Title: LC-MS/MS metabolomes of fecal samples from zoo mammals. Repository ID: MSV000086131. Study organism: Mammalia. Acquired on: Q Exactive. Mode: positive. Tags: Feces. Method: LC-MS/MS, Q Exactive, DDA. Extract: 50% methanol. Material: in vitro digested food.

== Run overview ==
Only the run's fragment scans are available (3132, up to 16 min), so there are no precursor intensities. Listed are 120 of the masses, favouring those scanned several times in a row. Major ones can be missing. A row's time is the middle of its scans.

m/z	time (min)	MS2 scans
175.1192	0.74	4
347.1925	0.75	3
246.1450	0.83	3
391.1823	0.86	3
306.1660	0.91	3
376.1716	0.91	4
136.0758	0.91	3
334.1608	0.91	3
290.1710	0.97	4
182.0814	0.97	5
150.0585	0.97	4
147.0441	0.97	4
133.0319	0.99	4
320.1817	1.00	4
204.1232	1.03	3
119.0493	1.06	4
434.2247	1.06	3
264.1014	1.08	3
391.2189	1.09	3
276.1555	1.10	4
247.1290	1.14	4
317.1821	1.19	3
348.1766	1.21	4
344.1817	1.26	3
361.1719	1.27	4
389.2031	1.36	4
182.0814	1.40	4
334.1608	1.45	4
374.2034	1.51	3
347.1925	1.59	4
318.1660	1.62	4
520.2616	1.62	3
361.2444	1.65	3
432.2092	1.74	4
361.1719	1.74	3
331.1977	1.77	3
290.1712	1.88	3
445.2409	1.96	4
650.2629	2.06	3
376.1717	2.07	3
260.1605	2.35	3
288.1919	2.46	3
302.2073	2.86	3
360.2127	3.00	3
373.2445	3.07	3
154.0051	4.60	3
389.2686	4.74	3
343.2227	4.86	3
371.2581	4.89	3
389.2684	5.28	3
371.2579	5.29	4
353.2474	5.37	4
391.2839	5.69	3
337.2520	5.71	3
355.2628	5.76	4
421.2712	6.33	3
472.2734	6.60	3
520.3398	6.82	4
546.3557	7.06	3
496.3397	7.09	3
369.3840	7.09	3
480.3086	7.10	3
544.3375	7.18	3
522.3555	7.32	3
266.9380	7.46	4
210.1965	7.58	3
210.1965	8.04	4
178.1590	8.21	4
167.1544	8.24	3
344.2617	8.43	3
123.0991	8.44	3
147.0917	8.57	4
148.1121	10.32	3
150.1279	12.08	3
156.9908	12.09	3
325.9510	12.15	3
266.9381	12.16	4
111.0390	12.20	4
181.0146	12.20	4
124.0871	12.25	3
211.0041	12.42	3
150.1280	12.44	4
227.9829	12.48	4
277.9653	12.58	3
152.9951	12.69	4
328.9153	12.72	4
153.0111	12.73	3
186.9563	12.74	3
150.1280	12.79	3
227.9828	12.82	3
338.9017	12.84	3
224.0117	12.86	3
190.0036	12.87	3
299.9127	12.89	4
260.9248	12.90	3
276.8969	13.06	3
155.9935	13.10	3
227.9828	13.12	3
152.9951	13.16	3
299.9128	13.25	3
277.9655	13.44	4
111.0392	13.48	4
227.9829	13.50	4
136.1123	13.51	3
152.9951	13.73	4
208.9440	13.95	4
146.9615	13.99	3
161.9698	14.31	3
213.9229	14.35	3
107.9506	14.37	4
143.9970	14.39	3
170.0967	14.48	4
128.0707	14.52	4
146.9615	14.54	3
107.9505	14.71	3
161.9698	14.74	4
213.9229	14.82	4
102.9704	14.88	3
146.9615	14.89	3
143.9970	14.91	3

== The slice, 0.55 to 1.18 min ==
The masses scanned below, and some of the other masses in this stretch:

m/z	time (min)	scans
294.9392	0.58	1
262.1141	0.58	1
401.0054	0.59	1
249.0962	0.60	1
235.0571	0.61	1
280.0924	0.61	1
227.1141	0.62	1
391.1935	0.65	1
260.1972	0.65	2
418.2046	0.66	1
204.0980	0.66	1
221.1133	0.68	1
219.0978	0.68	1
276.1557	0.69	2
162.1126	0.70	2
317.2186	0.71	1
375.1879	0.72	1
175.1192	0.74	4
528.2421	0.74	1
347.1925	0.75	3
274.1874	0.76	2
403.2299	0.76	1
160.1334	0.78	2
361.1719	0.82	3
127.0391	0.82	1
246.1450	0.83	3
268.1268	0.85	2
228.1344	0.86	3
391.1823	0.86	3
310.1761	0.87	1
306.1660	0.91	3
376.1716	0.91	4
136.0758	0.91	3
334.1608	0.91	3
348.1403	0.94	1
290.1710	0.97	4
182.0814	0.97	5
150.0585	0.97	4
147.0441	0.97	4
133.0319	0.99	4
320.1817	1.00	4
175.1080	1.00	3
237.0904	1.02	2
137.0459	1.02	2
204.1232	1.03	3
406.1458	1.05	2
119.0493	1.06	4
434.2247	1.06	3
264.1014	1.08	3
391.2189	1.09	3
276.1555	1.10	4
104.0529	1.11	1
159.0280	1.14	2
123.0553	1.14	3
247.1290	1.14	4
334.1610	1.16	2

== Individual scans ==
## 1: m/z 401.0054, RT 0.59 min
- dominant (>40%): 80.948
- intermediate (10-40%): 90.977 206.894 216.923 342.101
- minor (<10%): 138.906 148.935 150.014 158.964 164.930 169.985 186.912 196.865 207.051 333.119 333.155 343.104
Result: Likely inorganic or metal-containing ion. Estimated probability 0.65.

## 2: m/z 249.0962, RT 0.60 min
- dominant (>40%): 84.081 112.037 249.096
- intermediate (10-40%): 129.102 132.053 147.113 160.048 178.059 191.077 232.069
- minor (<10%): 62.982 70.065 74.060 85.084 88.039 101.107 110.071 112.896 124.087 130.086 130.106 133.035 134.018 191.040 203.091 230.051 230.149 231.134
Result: C9H14N4NaO3+; most likely C9H14N4O3 as [M+Na]+. No structure assigned. Estimated probability 0.90.
Ranked candidates for C9H14N4O3 [M+Na]+: Carnosine, NCCC(=O)NC(Cc1cnc[nH]1)C(=O)O 0.23; not listed 0.77

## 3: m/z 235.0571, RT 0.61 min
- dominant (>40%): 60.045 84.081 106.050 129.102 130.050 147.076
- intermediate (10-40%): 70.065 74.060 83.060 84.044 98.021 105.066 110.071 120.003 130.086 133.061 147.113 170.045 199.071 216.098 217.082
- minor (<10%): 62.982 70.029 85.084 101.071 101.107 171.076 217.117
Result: Best ion formula, uncertain: C6H13KN4NaO2+. This ion alone may not settle the call. Estimated probability 0.90.

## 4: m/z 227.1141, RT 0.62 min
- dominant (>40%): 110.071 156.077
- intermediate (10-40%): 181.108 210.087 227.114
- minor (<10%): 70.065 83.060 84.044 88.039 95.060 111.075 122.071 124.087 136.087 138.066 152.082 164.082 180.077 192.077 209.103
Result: Appears at about the same time as scan 2, and together they fit one molecule, C9H14N4O3, as [M+Na]+ there and [M+H]+ here. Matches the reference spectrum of Carnosine. Formula C9H14N4O3, ion [M+H]+, structure NCCC(=O)NC(Cc1c[nH]cn1)C(=O)O.

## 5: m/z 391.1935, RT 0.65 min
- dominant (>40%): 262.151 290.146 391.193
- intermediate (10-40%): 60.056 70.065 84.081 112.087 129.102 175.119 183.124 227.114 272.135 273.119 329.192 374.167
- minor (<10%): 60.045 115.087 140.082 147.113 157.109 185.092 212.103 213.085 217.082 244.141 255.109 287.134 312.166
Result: C14H27N6O7+; most likely C14H26N6O7 as [M+H]+. No structure assigned. Estimated probability 0.99. Class: Polypeptides.
Ranked candidates for C14H26N6O7 [M+H]+: Arg-Asp-Thr, CC(O)C(NC(=O)C(CC(=O)O)NC(=O)C(N)CCCN=C(N)N)C(=O)O 0.48; not listed 0.52

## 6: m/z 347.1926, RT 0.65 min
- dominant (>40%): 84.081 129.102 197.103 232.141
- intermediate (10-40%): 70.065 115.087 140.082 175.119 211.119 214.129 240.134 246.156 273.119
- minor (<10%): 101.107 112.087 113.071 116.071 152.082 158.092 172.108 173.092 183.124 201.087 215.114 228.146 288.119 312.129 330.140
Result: Tentatively Lys-Ala-Glu, CC(NC(=O)C(N)CCCCN)C(=O)NC(CCC(=O)O)C(=O)O or a related isomer (C14H26N4O6, [M+H]+). Estimated probability 0.50.

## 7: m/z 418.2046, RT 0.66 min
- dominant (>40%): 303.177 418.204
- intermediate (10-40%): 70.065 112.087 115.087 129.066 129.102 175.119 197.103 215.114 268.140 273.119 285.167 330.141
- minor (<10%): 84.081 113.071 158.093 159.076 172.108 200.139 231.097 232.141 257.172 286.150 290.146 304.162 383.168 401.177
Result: C15H28N7O7+; most likely C15H27N7O7 as [M+H]+. No structure assigned. Estimated probability 0.99. Class: Polypeptides.
Ranked candidates for C15H27N7O7 [M+H]+: CC(N)C(=O)NCC(=O)NC(CCCNC(=N)N)C(=O)NC(CC(=O)O)C(=O)O (in silico) 0.12; not listed 0.88

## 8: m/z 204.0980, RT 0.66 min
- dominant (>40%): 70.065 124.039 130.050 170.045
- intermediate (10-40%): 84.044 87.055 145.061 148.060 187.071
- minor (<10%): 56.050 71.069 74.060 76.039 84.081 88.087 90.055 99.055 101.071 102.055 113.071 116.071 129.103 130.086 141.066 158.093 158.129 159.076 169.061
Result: The ion is C7H14N3O4+. Estimated probability 1.00. Class: Carboxylic acids and derivatives. Possibly formed in the source.

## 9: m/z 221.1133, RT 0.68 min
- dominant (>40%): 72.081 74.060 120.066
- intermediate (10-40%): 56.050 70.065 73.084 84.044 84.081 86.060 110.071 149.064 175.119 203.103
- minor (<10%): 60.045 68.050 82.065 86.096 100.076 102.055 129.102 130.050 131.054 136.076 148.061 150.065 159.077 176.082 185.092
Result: C8H17N2O5+; most likely C8H16N2O5 as [M+H]+. No structure assigned. Estimated probability 0.99. Class: Carboxylic acids and derivatives.
Ranked candidates for C8H16N2O5 [M+H]+: threonyl-threonine, CC(O)C(N)C(=O)NC(C(=O)O)C(C)O 0.30; not listed 0.70

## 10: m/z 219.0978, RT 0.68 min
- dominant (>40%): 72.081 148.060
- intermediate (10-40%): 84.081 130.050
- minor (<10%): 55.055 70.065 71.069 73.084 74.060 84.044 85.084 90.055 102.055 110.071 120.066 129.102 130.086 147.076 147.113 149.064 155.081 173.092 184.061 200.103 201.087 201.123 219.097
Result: C8H15N2O5+; most likely C8H14N2O5 as [M+H]+. No structure assigned. Estimated probability 1.00. Class: Carboxylic acids and derivatives.
Ranked candidates for C8H14N2O5 [M+H]+: Alanine glutamate, CC(N)C(=O)NC(CCC(=O)O)C(=O)O 0.47; not listed 0.53

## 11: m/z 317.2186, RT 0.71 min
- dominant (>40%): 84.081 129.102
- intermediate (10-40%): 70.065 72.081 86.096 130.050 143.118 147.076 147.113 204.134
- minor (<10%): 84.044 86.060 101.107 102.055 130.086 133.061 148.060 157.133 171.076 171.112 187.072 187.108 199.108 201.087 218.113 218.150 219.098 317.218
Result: C14H29N4O4+; most likely C14H28N4O4 as [M+H]+. No structure assigned. Estimated probability 0.95.
Ranked candidates for C14H28N4O4 [M+H]+: leucylglycyllysine, CC(C)CC(N)C(=O)NCC(=O)NC(CCCCN)C(=O)O 0.09; isoleucylglycyllysine, CCC(C)C(N)C(=O)NCC(=O)NC(CCCCN)C(=O)O 0.07; glycylisoleucyllysine, CCC(C)C(NC(=O)CN)C(=O)NC(CCCCN)C(=O)O 0.04; not listed 0.80

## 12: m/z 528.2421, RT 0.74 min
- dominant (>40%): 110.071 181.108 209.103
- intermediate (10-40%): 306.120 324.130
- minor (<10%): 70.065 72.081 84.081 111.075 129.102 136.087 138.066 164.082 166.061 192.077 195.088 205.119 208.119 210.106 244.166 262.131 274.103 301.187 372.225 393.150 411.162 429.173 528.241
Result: By mass alone: 138.066 C6H8N3O+, 110.071 C5H8N3+. Often a marker: 110.071 (histidine immonium); isomers are possible.

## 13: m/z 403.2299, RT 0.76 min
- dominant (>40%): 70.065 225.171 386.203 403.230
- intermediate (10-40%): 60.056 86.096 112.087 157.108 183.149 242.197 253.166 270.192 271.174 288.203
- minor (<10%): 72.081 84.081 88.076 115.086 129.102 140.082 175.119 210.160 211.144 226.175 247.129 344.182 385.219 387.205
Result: Tentatively Arg-Ile-Asp, CCC(C)C(NC(=O)C(N)CCCN=C(N)N)C(=O)NC(CC(=O)O)C(=O)O or a related isomer (C16H30N6O6, [M+H]+). Estimated probability 0.51. Class: Polypeptides.
Ranked candidates for C16H30N6O6 [M+H]+: Arg-Ile-Asp, CCC(C)C(NC(=O)C(N)CCCN=C(N)N)C(=O)NC(CC(=O)O)C(=O)O 0.10; Arg-Leu-Asp, CC(C)CC(NC(=O)C(N)CCCN=C(N)N)C(=O)NC(CC(=O)O)C(=O)O 0.09; not listed 0.81

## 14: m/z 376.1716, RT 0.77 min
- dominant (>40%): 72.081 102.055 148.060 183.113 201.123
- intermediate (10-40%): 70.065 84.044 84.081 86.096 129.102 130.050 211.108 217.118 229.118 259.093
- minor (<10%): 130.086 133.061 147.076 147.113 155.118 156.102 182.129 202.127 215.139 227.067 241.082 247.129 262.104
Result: Tentatively Glu-Val-Glu, CC(C)C(NC(=O)C(N)CCC(=O)O)C(=O)NC(CCC(=O)O)C(=O)O or a related isomer (C15H25N3O8, [M+H]+). Estimated probability 0.64. Class: Polypeptides.

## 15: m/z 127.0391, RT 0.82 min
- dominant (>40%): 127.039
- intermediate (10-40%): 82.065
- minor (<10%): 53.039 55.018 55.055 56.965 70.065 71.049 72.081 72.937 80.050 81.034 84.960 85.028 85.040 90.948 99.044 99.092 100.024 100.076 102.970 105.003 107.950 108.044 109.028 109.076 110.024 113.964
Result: Best ion formula, uncertain: C6H7O3+.

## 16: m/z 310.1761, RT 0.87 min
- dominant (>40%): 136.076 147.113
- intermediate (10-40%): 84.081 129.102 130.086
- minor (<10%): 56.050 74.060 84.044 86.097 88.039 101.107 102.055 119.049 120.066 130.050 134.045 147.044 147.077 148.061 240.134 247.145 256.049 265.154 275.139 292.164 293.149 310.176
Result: Tentatively tyrosyllysine, NCCCCC(NC(=O)C(N)Cc1ccc(O)cc1)C(=O)O or a related isomer (C15H23N3O4, [M+H]+). Estimated probability 0.69. Class: Carboxylic acids and derivatives.

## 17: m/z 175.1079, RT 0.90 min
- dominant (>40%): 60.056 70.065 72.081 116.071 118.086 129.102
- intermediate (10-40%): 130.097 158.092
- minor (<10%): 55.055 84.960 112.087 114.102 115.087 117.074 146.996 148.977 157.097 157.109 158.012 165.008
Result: Tentatively Gly-Val, CC(C)C(NC(=O)CN)C(=O)O or a related isomer (C7H14N2O3, [M+H]+). Estimated probability 0.50.

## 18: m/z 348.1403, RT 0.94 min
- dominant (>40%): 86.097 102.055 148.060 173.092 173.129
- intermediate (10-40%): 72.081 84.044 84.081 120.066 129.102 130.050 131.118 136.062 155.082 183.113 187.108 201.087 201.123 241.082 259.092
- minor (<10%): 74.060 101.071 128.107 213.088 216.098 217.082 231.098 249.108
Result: Tentatively Glu-Ala-Glu, CC(NC(=O)C(N)CCC(=O)O)C(=O)NC(CCC(=O)O)C(=O)O or a related isomer (C13H21N3O8, [M+H]+). Estimated probability 0.51.
Ranked candidates for C13H21N3O8 [M+H]+: Glu-Ala-Glu, CC(NC(=O)C(N)CCC(=O)O)C(=O)NC(CCC(=O)O)C(=O)O 0.26; Ala-Glu-Glu, CC(N)C(=O)NC(CCC(=O)O)C(=O)NC(CCC(=O)O)C(=O)O 0.08; not listed 0.66

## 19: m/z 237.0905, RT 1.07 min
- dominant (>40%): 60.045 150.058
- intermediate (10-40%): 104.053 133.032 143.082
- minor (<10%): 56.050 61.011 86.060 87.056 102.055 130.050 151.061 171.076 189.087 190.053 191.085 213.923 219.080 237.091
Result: Tentatively Serylmethionine, CSCCC(NC(=O)C(N)CO)C(=O)O or a related isomer (C8H16N2O4S, [M+H]+). Estimated probability 0.62. Class: Carboxylic acids and derivatives.

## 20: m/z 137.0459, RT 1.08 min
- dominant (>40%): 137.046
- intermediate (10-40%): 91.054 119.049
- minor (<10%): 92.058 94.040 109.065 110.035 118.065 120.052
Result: The ion is C5H5N4O+.

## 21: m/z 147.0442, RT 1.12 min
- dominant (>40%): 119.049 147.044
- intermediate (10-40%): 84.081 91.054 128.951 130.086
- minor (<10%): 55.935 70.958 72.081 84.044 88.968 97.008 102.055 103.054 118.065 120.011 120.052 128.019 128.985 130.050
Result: Precursor loses CO to 119.049. By mass alone: 103.054 C8H7+, 91.054 C7H7+, 84.081 C5H10N+, 84.044 C4H6NO+. Often a marker: 84.081 (lysine or pipecolate immonium); isomers are possible.

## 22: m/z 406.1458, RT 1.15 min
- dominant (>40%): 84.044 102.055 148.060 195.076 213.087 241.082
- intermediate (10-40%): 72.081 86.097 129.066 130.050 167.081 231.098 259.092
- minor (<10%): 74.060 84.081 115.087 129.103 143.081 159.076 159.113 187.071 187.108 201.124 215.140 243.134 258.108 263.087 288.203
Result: Tentatively H-Glu-Glu-Glu-OH, NC(CCC(=O)O)C(=O)NC(CCC(=O)O)C(=O)NC(CCC(=O)O)C(=O)O or a related isomer (C15H23N3O10, [M+H]+). Estimated probability 0.68.

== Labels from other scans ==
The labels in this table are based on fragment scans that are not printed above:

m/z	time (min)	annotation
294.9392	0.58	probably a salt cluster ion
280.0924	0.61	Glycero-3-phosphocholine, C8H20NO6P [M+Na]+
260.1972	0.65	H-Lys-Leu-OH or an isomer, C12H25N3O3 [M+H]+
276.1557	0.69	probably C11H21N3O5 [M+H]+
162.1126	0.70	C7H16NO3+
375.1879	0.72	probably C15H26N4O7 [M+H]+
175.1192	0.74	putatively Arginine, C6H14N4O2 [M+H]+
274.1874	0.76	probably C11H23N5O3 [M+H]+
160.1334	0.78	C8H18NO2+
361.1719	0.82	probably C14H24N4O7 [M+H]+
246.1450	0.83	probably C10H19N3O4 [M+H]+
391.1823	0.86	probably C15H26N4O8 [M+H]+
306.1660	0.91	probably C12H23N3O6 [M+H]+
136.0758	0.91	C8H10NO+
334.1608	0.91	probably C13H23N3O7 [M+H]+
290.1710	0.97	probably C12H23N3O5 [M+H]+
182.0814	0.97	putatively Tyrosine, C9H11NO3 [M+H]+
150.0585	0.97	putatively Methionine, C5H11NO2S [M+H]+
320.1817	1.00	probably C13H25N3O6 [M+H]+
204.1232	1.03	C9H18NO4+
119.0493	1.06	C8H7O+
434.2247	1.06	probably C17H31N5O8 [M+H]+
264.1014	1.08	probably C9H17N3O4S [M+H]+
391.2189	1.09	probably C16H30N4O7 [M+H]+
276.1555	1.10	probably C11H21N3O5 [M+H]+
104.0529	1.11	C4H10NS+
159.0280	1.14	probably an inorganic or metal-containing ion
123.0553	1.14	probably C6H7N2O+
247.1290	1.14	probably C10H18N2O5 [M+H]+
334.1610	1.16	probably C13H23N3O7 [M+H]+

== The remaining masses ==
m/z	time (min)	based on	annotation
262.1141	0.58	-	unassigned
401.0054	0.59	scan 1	probably an inorganic or metal-containing ion
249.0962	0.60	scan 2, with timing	probably [M+Na]+ of the molecule that gives 227.1141 (putatively Carnosine)
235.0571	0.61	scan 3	tentatively C6H13KN4NaO2+
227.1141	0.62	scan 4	putatively Carnosine, C9H14N4O3 [M+H]+
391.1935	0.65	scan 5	probably C14H26N6O7 [M+H]+
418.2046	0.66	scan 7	probably C15H27N7O7 [M+H]+
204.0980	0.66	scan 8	C7H14N3O4+
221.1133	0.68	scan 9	probably C8H16N2O5 [M+H]+
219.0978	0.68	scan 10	probably C8H14N2O5 [M+H]+
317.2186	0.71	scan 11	probably C14H28N4O4 [M+H]+
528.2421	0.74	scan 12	unassigned
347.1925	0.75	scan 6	tentatively Lys-Ala-Glu or an isomer, C14H26N4O6 [M+H]+
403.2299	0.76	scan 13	tentatively Arg-Ile-Asp or an isomer, C16H30N6O6 [M+H]+
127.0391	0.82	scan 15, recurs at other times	tentatively C6H7O3+ (perhaps background, or a peak's tail)
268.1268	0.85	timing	probably [M+Na]+ of the molecule that gives 246.1450 (C10H19N3O4)
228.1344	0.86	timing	probably [M+H-H2O]+ of the molecule that gives 246.1450 (C10H19N3O4)
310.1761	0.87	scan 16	tentatively tyrosyllysine or an isomer, C15H23N3O4 [M+H]+
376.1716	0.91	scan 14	tentatively Glu-Val-Glu or an isomer, C15H25N3O8 [M+H]+
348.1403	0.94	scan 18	tentatively Glu-Ala-Glu or an isomer, C13H21N3O8 [M+H]+
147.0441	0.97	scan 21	unassigned
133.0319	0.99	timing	probably [M+H-NH3]+ of the molecule that gives 150.0585 (putatively Methionine)
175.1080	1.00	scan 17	tentatively Gly-Val or an isomer, C7H14N2O3 [M+H]+
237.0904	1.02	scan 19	tentatively Serylmethionine or an isomer, C8H16N2O4S [M+H]+
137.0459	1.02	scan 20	probably C5H5N4O+
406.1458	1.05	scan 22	tentatively H-Glu-Glu-Glu-OH or an isomer, C15H23N3O10 [M+H]+

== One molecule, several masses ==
- At 0.62 min, 2 masses probably come from one molecule, putatively Carnosine (C9H14N4O3): 227.1141 [M+H]+ and 249.0962 [M+Na]+.
- At 0.83 min, 3 masses probably come from one molecule, C10H19N3O4: 246.1450 [M+H]+, 268.1268 [M+Na]+ and 228.1344 [M+H-H2O]+.
- At 0.97 min, 2 masses probably come from one molecule, putatively Methionine (C5H11NO2S): 150.0585 [M+H]+ and 133.0319 [M+H-NH3]+.